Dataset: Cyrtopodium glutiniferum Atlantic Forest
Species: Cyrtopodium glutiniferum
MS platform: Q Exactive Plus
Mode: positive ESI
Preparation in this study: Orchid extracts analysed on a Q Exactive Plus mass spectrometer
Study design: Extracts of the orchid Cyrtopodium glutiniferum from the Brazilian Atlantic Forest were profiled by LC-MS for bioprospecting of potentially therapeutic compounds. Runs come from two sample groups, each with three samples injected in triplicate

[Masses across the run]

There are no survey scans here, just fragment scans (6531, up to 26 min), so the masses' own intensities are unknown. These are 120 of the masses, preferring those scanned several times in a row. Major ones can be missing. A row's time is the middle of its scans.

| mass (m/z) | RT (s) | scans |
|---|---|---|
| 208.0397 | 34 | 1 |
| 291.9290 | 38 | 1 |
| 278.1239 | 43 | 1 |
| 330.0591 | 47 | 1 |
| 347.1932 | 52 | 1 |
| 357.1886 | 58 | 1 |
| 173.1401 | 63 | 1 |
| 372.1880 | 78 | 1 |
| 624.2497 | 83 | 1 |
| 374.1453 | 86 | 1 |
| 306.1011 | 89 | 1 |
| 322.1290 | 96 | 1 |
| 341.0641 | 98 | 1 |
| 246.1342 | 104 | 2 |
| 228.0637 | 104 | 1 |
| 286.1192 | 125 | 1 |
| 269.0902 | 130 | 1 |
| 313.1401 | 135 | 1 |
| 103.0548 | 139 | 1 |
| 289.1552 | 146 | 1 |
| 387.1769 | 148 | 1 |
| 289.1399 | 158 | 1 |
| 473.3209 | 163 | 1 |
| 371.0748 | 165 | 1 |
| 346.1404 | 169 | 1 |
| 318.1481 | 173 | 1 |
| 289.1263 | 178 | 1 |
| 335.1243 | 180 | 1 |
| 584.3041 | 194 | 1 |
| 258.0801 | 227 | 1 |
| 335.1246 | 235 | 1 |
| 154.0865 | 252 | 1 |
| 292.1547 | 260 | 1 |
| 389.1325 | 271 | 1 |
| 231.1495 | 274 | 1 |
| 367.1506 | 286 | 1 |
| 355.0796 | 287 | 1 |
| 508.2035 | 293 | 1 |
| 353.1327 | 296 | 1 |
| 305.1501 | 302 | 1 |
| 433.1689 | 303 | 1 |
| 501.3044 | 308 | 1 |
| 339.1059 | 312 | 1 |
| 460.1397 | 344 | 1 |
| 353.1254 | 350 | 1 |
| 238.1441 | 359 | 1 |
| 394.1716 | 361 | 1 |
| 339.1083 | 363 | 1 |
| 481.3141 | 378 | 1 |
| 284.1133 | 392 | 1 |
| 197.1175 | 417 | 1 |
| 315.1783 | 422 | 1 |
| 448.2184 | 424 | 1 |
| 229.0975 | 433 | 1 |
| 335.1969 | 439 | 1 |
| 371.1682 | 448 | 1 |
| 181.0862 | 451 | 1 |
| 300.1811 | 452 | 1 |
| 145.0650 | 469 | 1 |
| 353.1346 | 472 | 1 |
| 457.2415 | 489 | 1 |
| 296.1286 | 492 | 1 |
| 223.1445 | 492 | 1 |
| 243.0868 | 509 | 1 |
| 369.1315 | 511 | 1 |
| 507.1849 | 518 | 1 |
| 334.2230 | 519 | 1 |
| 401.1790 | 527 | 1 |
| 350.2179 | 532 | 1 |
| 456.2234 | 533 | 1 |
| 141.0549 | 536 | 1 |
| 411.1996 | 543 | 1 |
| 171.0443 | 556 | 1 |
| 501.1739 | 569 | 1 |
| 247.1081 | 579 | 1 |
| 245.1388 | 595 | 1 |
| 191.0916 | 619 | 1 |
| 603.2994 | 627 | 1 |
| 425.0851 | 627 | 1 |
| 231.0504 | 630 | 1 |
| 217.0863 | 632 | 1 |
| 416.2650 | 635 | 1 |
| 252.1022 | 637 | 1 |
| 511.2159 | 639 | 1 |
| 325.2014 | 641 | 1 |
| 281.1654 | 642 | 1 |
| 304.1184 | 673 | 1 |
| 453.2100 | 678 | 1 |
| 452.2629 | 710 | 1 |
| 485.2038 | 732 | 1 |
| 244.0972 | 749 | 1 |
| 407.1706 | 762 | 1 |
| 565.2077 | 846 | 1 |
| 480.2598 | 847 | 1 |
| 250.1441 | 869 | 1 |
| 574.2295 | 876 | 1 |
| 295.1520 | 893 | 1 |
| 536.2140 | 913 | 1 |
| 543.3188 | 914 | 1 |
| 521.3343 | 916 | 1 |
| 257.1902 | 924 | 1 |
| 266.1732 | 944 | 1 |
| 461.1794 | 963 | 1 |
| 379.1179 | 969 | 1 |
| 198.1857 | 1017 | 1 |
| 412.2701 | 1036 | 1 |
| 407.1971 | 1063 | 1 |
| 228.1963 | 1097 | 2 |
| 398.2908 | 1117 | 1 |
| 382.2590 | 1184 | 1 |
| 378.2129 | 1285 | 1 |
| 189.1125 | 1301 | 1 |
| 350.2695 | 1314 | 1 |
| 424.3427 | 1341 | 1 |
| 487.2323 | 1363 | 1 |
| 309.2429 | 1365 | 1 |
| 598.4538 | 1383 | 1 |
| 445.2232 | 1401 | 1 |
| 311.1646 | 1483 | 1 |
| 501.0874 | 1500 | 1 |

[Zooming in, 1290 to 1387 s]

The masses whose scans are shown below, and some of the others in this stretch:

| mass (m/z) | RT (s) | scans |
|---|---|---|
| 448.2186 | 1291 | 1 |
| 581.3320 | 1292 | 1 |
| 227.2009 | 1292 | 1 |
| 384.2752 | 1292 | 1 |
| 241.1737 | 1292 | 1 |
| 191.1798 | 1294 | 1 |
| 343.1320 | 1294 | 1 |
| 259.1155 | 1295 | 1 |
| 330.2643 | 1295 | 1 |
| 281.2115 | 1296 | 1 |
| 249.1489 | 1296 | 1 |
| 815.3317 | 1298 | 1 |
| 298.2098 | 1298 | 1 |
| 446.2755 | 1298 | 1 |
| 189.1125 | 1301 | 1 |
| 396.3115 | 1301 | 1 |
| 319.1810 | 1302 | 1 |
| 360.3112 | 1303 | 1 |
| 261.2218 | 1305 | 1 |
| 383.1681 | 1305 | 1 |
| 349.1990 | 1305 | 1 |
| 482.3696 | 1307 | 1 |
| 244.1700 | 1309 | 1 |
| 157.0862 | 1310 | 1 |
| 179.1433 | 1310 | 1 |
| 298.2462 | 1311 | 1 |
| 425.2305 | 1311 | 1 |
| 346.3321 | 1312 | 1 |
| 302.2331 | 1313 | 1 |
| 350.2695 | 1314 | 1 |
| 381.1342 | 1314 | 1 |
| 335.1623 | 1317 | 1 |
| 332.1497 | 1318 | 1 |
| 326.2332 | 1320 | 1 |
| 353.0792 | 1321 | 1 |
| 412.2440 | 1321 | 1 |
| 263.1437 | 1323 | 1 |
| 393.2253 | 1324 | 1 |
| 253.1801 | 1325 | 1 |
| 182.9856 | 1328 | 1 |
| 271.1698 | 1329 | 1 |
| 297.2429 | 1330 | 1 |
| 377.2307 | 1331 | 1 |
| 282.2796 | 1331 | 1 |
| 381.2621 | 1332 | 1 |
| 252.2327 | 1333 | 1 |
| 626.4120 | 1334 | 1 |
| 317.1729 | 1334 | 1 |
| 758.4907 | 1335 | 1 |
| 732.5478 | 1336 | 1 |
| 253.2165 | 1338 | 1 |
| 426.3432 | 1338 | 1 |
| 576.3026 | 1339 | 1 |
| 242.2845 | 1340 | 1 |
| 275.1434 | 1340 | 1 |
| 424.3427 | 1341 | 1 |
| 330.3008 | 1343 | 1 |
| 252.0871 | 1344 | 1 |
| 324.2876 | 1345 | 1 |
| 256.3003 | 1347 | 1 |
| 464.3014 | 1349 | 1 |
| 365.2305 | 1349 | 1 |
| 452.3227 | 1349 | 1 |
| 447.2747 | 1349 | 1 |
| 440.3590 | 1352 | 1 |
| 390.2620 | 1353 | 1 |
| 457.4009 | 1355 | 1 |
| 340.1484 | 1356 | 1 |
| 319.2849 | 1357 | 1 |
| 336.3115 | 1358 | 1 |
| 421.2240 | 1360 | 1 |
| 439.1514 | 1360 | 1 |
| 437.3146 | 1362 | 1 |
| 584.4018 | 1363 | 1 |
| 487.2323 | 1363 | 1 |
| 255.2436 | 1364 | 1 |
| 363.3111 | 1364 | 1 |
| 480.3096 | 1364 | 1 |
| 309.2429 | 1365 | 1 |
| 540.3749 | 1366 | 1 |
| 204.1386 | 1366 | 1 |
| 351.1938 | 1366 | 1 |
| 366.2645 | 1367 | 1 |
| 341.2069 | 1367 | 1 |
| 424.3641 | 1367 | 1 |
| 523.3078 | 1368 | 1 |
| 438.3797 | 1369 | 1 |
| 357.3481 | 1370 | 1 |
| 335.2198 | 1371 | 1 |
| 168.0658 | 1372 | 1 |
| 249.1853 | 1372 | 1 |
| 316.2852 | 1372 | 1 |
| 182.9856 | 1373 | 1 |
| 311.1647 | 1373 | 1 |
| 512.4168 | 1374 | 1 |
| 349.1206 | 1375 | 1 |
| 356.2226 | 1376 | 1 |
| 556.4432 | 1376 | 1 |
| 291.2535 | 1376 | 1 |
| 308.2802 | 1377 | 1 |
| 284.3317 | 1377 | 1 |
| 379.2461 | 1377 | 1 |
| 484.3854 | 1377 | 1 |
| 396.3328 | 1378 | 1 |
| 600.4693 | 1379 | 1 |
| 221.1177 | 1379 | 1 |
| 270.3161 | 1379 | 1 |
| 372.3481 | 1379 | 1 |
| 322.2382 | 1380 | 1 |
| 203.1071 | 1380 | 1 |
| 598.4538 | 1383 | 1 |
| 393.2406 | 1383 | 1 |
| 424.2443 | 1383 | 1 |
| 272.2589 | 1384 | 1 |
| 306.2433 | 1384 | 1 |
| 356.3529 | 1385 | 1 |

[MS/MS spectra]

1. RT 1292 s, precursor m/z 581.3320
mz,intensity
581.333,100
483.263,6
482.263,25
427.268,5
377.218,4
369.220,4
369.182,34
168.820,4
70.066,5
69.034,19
C30H46N4NaO6+; most likely C30H46N4O6 as [M+Na]+. No structure assigned. This scan alone may not settle the call.

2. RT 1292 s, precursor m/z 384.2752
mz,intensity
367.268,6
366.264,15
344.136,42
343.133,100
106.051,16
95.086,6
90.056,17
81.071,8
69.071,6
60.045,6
Best ion formula, uncertain: C21H38NO5+. Some main peaks are unassigned, so the spectrum may be mixed.

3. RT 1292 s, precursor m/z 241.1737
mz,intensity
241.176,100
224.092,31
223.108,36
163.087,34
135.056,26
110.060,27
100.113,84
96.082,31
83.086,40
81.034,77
Likely N,N'-Dicyclohexylthiourea, S=C(NC1CCCCC1)NC1CCCCC1 (C13H24N2S, [M+H]+).

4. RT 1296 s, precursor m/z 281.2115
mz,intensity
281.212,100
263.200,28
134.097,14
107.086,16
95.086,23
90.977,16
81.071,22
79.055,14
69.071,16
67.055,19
The ion is C17H29O3+.

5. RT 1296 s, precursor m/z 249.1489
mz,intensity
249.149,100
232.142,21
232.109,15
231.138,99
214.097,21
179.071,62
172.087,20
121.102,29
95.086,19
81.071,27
Mass differences fit H2O to 231.138. C15H21O3+; most likely C15H20O3 as [M+H]+. No structure assigned.

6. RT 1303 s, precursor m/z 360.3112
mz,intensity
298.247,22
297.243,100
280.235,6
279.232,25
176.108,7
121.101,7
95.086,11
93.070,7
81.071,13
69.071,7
C20H42NO4+; most likely C20H38O4 as [M+NH4]+. No structure assigned.

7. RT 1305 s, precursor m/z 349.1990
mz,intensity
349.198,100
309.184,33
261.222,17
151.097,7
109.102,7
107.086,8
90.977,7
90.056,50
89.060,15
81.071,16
Small ions: 109.102 C8H13+, 107.086 C8H11+, 90.056 C3H8NO2+, 89.060 C4H9O2+, 81.071 C6H9+. Often a marker: 89.060 (polyethylene glycol unit); isomers are possible. No confident formula. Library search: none.

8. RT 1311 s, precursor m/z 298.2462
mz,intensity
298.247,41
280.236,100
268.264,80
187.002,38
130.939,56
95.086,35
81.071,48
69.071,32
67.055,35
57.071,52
Mass differences fit H2O to 280.236. Best ion formula, uncertain: C18H33O3+. What was isolated is the M+1 isotope of that ion.

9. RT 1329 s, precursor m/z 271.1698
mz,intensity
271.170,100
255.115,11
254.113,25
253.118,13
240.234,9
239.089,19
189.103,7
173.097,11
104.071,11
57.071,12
Best ion formula, uncertain: C18H23O2+. This scan alone may not settle the call.

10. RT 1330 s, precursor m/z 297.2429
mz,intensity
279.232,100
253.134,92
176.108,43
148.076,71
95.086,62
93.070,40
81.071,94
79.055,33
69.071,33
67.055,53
Mass differences fit H2O to 279.232. C18H33O3+; most likely C18H32O3 as [M+H]+. No structure assigned.

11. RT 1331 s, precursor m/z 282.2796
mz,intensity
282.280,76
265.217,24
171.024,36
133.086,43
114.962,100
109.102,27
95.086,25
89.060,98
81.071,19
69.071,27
Best ion formula, uncertain: C18H36NO+. Some main peaks are unassigned, so the spectrum may be mixed.

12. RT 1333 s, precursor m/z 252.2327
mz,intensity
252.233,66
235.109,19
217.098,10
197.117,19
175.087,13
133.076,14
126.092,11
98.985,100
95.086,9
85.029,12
The ion is C16H30NO+. Another ion of the same compound would help confirm this. Some main peaks are unassigned, so the spectrum may be mixed.

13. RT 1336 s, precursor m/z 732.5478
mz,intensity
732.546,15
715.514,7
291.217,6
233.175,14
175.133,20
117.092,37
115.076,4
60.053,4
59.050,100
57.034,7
[M+NH4]+ of C36H74O13: PPG (12), CC(O)COC(C)COC(C)COC(C)COC(C)COC(C)COC(C)COC(C)COC(C)COC(C)COC(C)COC(C)CO. Likely class: Organooxygen compounds.
Possible structures for C36H74O13 [M+NH4]+ (probability):
  0.94 PPG (12), CC(O)COC(C)COC(C)COC(C)COC(C)COC(C)COC(C)COC(C)COC(C)COC(C)COC(C)COC(C)CO
  0.06 other

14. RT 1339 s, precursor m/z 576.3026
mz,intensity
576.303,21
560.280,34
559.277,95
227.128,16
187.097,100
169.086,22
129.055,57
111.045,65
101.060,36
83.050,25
C27H46NO12+; most likely C27H42O12 as [M+NH4]+. No structure assigned.

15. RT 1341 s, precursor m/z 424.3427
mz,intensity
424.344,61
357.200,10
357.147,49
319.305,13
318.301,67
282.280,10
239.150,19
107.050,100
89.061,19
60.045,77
The ion is C25H46NO4+.

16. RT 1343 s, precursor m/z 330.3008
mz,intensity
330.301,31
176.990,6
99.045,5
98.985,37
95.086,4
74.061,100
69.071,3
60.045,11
The ion is C19H40NO3+.

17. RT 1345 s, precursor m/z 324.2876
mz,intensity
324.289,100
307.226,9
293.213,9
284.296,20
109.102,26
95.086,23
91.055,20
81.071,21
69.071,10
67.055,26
The ion is C18H39NNaO2+. Another ion of the same compound would help confirm this.

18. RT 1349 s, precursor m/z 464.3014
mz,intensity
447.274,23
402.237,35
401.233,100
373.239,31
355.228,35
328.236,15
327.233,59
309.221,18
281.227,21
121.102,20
C26H42NO6+; most likely C26H38O6 as [M+NH4]+. No structure assigned.

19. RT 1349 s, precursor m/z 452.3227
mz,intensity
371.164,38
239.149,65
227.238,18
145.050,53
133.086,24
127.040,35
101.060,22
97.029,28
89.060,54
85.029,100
C22H46NO8+; most likely C22H42O8 as [M+NH4]+. No structure assigned.
Possible structures for C22H42O8 [M+NH4]+ (probability):
  0.12 CCCCCCCCCCCCCCC(OC1OC(CO)C(O)C(O)C1O)C(=O)O (in silico)
  0.88 other

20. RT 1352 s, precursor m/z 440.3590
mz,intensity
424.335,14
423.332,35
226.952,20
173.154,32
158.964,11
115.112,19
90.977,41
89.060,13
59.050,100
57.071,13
C22H50NO7+; most likely C22H46O7 as [M+NH4]+. No structure assigned. Likely class: Organooxygen compounds.
Possible structures for C22H46O7 [M+NH4]+ (probability):
  0.34 CCCCOCC(C)OCC(C)OCC(C)OCC(C)OCC(C)OCC(C)O
  0.07 CCCCOC(C)COC(C)COC(C)COC(C)COC(C)COC(C)CO
  0.03 CCCCOCCCOCCCOCCCOCCCOCCCOCCCO (in silico)
  0.56 other

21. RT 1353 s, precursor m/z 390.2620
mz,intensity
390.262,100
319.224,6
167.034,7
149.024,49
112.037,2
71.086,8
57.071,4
Tentatively the lipid FA 18:2;O amide of alanine (C21H37NO4, [M+Na]+). Another ion of the same compound would help confirm this.

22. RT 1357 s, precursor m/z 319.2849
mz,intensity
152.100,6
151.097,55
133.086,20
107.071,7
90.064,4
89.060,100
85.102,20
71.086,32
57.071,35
The ion is C18H39O4+.

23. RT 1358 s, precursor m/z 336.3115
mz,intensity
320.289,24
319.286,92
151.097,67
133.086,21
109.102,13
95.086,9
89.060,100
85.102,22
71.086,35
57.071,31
[M+NH4]+ of C18H38O4: Triethylene Glycol Monododecyl Ether, CCCCCCCCCCCCOCCOCCOCCO, or an isomer much like it.
Possible structures for C18H38O4 [M+NH4]+ (probability):
  0.39 Triethylene Glycol Monododecyl Ether, CCCCCCCCCCCCOCCOCCOCCO
  0.03 2-[2-[2-(10-methylundecoxy)ethoxy]ethoxy]ethanol, CC(C)CCCCCCCCCOCCOCCOCCO
  0.58 other

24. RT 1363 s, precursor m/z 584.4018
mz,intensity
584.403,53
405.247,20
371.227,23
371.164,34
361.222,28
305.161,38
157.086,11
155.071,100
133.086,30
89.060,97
C28H58NO11+; most likely C28H54O11 as [M+NH4]+. No structure assigned.
Possible structures for C28H54O11 [M+NH4]+ (probability):
  0.17 CCCCOCCOCCOCCOCCOC(=O)CCCCC(=O)OCCOCCOCCOCCCC (in silico)
  0.83 other

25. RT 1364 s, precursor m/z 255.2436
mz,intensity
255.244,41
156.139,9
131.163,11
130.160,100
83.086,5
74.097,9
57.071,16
C15H31N2O+; most likely C15H30N2O as [M+H]+. No structure assigned. Likely class: Organic carbonic acids and derivatives.
Possible structures for C15H30N2O [M+H]+ (probability):
  0.32 1,1-dibutyl-3-cyclohexylurea, CCCCN(CCCC)C(=O)NC1CCCCC1
  0.17 3-cyclohexyl-1,1-bis(2-methylpropyl)urea, CC(C)CN(CC(C)C)C(=O)NC1CCCCC1
  0.51 other

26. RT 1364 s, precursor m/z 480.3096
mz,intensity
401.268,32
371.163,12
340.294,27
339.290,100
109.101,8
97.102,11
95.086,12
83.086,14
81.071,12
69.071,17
Level 3: LPE 18:1 | C23H46NO7P | [M+H]+. The chain is known only by its carbons and double bonds.

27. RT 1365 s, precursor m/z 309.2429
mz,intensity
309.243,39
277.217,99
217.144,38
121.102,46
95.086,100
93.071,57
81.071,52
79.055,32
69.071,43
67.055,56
The ion is C19H33O3+.

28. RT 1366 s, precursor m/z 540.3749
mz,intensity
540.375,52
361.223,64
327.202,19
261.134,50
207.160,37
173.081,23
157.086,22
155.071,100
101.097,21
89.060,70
C26H54NO10+; most likely C26H50O10 as [M+NH4]+. No structure assigned.
Possible structures for C26H50O10 [M+NH4]+ (probability):
  0.47 bis[2-[2-(2-butoxyethoxy)ethoxy]ethyl] hexanedioate, CCCCOCCOCCOCCOC(=O)CCCCC(=O)OCCOCCOCCOCCCC
  0.53 other

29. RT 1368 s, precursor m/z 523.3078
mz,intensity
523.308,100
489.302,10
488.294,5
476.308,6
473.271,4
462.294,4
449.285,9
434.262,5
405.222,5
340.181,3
No confident formula. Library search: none.

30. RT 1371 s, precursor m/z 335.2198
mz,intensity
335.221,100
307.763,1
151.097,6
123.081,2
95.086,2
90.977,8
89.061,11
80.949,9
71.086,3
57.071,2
The ion is C18H32NaO4+. Another ion of the same compound would help confirm this.

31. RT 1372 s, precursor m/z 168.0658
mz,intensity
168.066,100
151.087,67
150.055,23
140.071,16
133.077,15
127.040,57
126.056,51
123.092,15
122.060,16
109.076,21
Mass differences fit H2O to 150.055, CO to 140.071, C2H2O to 126.056, CH2O2 to 122.060. The ion is C8H10NO3+.

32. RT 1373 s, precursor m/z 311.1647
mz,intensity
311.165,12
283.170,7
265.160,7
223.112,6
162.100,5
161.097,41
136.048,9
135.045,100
The ion is C20H23O3+. Likely class: Linear 1,3-diarylpropanoids.

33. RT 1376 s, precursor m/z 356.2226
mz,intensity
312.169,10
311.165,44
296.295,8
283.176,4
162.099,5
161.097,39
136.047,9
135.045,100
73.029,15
C22H30NO3+; most likely C22H26O3 as [M+NH4]+. No structure assigned.

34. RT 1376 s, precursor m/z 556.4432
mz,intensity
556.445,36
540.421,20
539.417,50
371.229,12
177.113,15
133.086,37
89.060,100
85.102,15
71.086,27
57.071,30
Mass differences fit NH3 to 539.417. [M+NH4]+ of C28H58O9; a weak lead is Octaethylene glycol monododecyl ether, CCCCCCCCCCCCOCCOCCOCCOCCOCCOCCOCCOCCO or something close to it. Likely class: Organooxygen compounds.

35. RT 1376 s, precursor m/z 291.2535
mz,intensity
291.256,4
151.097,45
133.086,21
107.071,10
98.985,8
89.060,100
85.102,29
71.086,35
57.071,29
[M+H]+ of C16H34O4; a weak lead is 2-[2-(2-decoxyethoxy)ethoxy]ethanol, CCCCCCCCCCOCCOCCOCCO or something close to it. Likely class: Organooxygen compounds.

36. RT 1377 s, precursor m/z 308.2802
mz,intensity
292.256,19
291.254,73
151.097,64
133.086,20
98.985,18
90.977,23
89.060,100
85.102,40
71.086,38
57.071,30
Comes out with scan 35, and together they fit one molecule, C16H34O4, as [M+H]+ there and [M+NH4]+ here. That would make the ion C16H38NO4+.
Possible structures for C16H34O4 [M+NH4]+ (probability):
  0.49 2-[2-(2-decoxyethoxy)ethoxy]ethanol, CCCCCCCCCCOCCOCCOCCO
  0.14 2-[2-[2-(8-methylnonoxy)ethoxy]ethoxy]ethanol, CC(C)CCCCCCCOCCOCCOCCO
  0.06 2-[2-[2-(3-methylnonoxy)ethoxy]ethoxy]ethanol, CCCCCCC(C)CCOCCOCCOCCO
  0.04 2-[2-[2-(7-methylnonoxy)ethoxy]ethoxy]ethanol, CCC(C)CCCCCCOCCOCCOCCO
  0.27 other

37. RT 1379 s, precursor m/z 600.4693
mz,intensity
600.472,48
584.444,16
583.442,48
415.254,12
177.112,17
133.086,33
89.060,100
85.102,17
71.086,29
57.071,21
[M+NH4]+ of C30H62O10; probably Polidocanol, CCCCCCCCCCCCOCCOCCOCCOCCOCCOCCOCCOCCOCCO or a near isomer.

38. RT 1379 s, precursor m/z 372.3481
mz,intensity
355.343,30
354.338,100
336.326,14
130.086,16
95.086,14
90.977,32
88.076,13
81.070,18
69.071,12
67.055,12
C22H46NO3+; most likely C22H45NO3 as [M+H]+. No structure assigned.

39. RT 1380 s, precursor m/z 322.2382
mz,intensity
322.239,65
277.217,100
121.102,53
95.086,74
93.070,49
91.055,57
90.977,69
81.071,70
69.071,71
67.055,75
The ion is C19H32NO3+.

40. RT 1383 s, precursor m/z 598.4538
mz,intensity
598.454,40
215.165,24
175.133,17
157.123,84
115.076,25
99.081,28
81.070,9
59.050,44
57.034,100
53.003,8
C30H64NO10+; most likely C30H60O10 as [M+NH4]+. No structure assigned.
Possible structures for C30H60O10 [M+NH4]+ (probability):
  0.18 C=CCOCC(C)OCC(C)OCC(C)OCC(C)OCC(C)OCC(C)OCC(C)OCC(C)OCC(C)O (in silico)
  0.05 C=CCOC(C)COC(C)COC(C)COC(C)COC(C)COC(C)COC(C)COC(C)COC(C)CO (in silico)
  0.77 other

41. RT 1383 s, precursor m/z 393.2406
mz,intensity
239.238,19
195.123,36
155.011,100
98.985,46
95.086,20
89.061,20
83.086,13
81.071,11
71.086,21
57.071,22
The ion is C19H38O6P+.

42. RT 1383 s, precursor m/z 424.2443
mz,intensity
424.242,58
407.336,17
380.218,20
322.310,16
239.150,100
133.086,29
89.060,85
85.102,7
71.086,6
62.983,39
Small ions: 89.060 C4H9O2+, 85.102 C6H13+, 71.086 C5H11+. Often a marker: 89.060 (polyethylene glycol unit); isomers are possible. No confident formula. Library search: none.

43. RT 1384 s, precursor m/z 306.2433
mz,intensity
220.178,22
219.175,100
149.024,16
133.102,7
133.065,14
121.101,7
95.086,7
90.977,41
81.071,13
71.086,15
C19H32NO2+; most likely C19H28O2 as [M+NH4]+. No structure assigned.

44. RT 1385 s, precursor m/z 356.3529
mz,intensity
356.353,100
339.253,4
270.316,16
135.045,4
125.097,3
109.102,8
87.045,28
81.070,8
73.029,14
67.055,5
C22H46NO2+; most likely C22H45NO2 as [M+H]+. No structure assigned.

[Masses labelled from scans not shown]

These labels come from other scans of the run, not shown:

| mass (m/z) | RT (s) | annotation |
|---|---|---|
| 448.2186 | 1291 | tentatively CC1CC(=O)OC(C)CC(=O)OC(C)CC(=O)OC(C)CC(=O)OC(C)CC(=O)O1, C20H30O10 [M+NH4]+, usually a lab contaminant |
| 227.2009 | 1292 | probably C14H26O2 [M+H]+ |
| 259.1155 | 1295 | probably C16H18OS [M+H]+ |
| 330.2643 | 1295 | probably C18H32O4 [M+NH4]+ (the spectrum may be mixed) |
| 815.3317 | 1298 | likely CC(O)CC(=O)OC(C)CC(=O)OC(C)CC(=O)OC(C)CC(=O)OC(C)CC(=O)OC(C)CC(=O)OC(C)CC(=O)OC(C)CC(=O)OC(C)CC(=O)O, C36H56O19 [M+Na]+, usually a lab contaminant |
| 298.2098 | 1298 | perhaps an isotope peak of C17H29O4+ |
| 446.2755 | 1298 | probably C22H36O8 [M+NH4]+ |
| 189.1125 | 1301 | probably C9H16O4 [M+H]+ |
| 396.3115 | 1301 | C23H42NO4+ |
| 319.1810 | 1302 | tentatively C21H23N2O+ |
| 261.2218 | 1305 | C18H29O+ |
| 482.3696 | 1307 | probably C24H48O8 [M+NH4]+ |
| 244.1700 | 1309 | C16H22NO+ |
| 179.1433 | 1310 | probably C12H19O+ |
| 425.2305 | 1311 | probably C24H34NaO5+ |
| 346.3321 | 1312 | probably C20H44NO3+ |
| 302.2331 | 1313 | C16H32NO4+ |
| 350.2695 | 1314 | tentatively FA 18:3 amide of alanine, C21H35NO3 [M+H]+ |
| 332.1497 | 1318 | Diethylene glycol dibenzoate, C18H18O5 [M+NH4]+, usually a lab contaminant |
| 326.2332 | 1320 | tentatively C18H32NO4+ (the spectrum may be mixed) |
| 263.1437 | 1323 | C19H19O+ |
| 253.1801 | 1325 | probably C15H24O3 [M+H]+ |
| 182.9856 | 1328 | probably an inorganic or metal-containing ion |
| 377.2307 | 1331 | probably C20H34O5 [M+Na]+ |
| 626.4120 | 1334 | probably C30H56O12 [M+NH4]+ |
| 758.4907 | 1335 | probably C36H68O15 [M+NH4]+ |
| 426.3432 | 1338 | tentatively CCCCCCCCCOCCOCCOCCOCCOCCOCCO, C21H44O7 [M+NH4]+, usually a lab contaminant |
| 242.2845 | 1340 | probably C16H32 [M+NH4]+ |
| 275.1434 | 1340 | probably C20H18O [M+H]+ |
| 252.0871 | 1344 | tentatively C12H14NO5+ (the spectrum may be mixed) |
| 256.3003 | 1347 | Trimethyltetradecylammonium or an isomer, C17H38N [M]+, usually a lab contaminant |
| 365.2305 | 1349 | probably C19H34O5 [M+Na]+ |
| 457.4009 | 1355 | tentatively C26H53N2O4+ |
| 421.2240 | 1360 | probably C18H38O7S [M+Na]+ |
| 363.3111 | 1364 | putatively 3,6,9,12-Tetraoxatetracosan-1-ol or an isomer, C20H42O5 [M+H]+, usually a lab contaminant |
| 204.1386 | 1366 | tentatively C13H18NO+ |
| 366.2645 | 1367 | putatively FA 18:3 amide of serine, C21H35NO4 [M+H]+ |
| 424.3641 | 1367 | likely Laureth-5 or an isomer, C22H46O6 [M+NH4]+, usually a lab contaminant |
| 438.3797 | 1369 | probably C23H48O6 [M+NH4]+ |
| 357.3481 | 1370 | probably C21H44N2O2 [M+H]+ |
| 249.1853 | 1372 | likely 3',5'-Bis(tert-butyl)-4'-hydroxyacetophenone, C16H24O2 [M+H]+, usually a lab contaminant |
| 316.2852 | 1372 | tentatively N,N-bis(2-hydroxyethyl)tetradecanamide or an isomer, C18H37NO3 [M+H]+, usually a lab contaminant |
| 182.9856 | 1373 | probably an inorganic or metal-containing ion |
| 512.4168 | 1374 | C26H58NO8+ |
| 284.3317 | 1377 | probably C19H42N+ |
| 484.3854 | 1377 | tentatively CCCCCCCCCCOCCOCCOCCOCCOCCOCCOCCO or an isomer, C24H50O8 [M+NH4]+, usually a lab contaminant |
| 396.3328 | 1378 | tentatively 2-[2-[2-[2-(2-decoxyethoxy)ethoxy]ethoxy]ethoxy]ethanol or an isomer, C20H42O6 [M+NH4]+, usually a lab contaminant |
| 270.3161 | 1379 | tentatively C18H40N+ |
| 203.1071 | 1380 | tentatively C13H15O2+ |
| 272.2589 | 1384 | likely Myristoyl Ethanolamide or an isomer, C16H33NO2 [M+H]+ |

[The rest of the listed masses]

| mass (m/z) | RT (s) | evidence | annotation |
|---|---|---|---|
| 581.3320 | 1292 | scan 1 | probably C30H46N4O6 [M+Na]+ |
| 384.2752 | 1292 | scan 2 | tentatively C21H38NO5+ (the spectrum may be mixed) |
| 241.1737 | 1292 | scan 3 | likely N,N'-Dicyclohexylthiourea, C13H24N2S [M+H]+, usually a lab contaminant |
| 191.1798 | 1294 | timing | probably [M+H-2H2O]+ of the molecule that gives 227.2009 (C14H26O2) |
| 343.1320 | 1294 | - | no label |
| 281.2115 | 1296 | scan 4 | C17H29O3+ |
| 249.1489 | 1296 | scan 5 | probably C15H20O3 [M+H]+ |
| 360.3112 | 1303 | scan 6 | probably C20H38O4 [M+NH4]+ |
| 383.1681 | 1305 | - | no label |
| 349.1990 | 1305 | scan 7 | no label |
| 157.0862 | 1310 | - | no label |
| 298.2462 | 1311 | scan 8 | perhaps an isotope peak of C18H33O3+ |
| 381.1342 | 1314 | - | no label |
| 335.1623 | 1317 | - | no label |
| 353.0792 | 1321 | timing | probably [M+K]+ of the molecule that gives 332.1497 (Diethylene glycol dibenzoate), usually a lab contaminant |
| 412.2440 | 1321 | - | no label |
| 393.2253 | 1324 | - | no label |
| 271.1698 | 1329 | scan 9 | tentatively C18H23O2+ |
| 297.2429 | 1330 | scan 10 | probably C18H32O3 [M+H]+ |
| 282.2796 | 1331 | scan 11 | tentatively C18H36NO+ (the spectrum may be mixed) |
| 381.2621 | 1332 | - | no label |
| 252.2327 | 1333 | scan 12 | probably C16H30NO+ (the spectrum may be mixed) |
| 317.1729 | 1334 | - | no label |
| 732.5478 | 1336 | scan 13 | PPG (12), C36H74O13 [M+NH4]+, usually a lab contaminant |
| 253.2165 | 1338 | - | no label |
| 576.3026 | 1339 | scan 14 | probably C27H42O12 [M+NH4]+ |
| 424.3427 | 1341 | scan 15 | C25H46NO4+ |
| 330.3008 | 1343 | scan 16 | C19H40NO3+ |
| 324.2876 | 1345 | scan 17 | probably C18H39NNaO2+ |
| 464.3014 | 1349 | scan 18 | probably C26H38O6 [M+NH4]+ |
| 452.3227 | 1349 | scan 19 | probably C22H42O8 [M+NH4]+ |
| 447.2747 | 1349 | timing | probably [M+H]+ of the molecule that gives 464.3014 (C26H38O6) |
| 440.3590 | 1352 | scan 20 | probably C22H46O7 [M+NH4]+ |
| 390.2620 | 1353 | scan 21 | tentatively FA 18:2;O amide of alanine, C21H37NO4 [M+Na]+ |
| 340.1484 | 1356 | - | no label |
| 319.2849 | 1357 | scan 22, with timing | probably [M+H]+ of the molecule that gives 336.3115 (Triethylene Glycol Monododecyl Ether or an isomer), usually a lab contaminant |
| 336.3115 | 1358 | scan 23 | Triethylene Glycol Monododecyl Ether or an isomer, C18H38O4 [M+NH4]+, usually a lab contaminant |
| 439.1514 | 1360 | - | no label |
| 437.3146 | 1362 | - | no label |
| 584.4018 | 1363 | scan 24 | probably C28H54O11 [M+NH4]+ |
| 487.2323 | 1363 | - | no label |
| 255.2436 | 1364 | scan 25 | probably C15H30N2O [M+H]+ |
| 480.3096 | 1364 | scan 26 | LPE 18:1, C23H46NO7P [M+H]+ |
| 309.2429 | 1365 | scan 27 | C19H33O3+ |
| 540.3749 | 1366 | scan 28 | probably C26H50O10 [M+NH4]+ |
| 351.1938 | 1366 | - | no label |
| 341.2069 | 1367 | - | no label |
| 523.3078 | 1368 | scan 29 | no label |
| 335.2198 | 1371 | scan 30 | probably C18H32NaO4+ |
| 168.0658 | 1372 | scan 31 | C8H10NO3+ |
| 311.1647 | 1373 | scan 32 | C20H23O3+ |
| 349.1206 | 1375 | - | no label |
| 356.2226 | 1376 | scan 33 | probably C22H26O3 [M+NH4]+ |
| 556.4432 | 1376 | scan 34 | tentatively Octaethylene glycol monododecyl ether or an isomer, C28H58O9 [M+NH4]+, usually a lab contaminant |
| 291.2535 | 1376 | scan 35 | tentatively 2-[2-(2-decoxyethoxy)ethoxy]ethanol or an isomer, C16H34O4 [M+H]+, usually a lab contaminant |
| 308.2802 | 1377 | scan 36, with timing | probably [M+NH4]+ of the molecule that gives 291.2535 (tentatively 2-[2-(2-decoxyethoxy)ethoxy]ethanol or an isomer), usually a lab contaminant |
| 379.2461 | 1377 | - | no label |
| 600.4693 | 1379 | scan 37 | likely Polidocanol or an isomer, C30H62O10 [M+NH4]+, usually a lab contaminant |
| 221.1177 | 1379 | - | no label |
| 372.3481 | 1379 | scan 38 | probably C22H45NO3 [M+H]+ |
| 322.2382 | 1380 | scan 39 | C19H32NO3+ |
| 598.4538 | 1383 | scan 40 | probably C30H60O10 [M+NH4]+ |
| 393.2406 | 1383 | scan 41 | C19H38O6P+ |
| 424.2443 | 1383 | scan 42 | no label |
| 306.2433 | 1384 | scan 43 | probably C19H28O2 [M+NH4]+ |
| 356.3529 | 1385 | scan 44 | probably C22H45NO2 [M+H]+ |

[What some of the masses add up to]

- At 1292 s, 2 masses probably come from one molecule, C14H26O2: 227.2009 [M+H]+ and 191.1798 [M+H-2H2O]+.
- At 1318 s, 2 masses probably come from one molecule, Diethylene glycol dibenzoate (C18H18O5), usually a lab contaminant: 332.1497 [M+NH4]+ and 353.0792 [M+K]+.
- At 1349 s, 2 masses probably come from one molecule, C26H38O6: 464.3014 [M+NH4]+ and 447.2747 [M+H]+.
- At 1358 s, 2 masses probably come from one molecule, Triethylene Glycol Monododecyl Ether or an isomer (C18H38O4), usually a lab contaminant: 336.3115 [M+NH4]+ and 319.2849 [M+H]+.
- At 1376 s, 2 masses probably come from one molecule, tentatively 2-[2-(2-decoxyethoxy)ethoxy]ethanol or an isomer (C16H34O4), usually a lab contaminant: 291.2535 [M+H]+ and 308.2802 [M+NH4]+.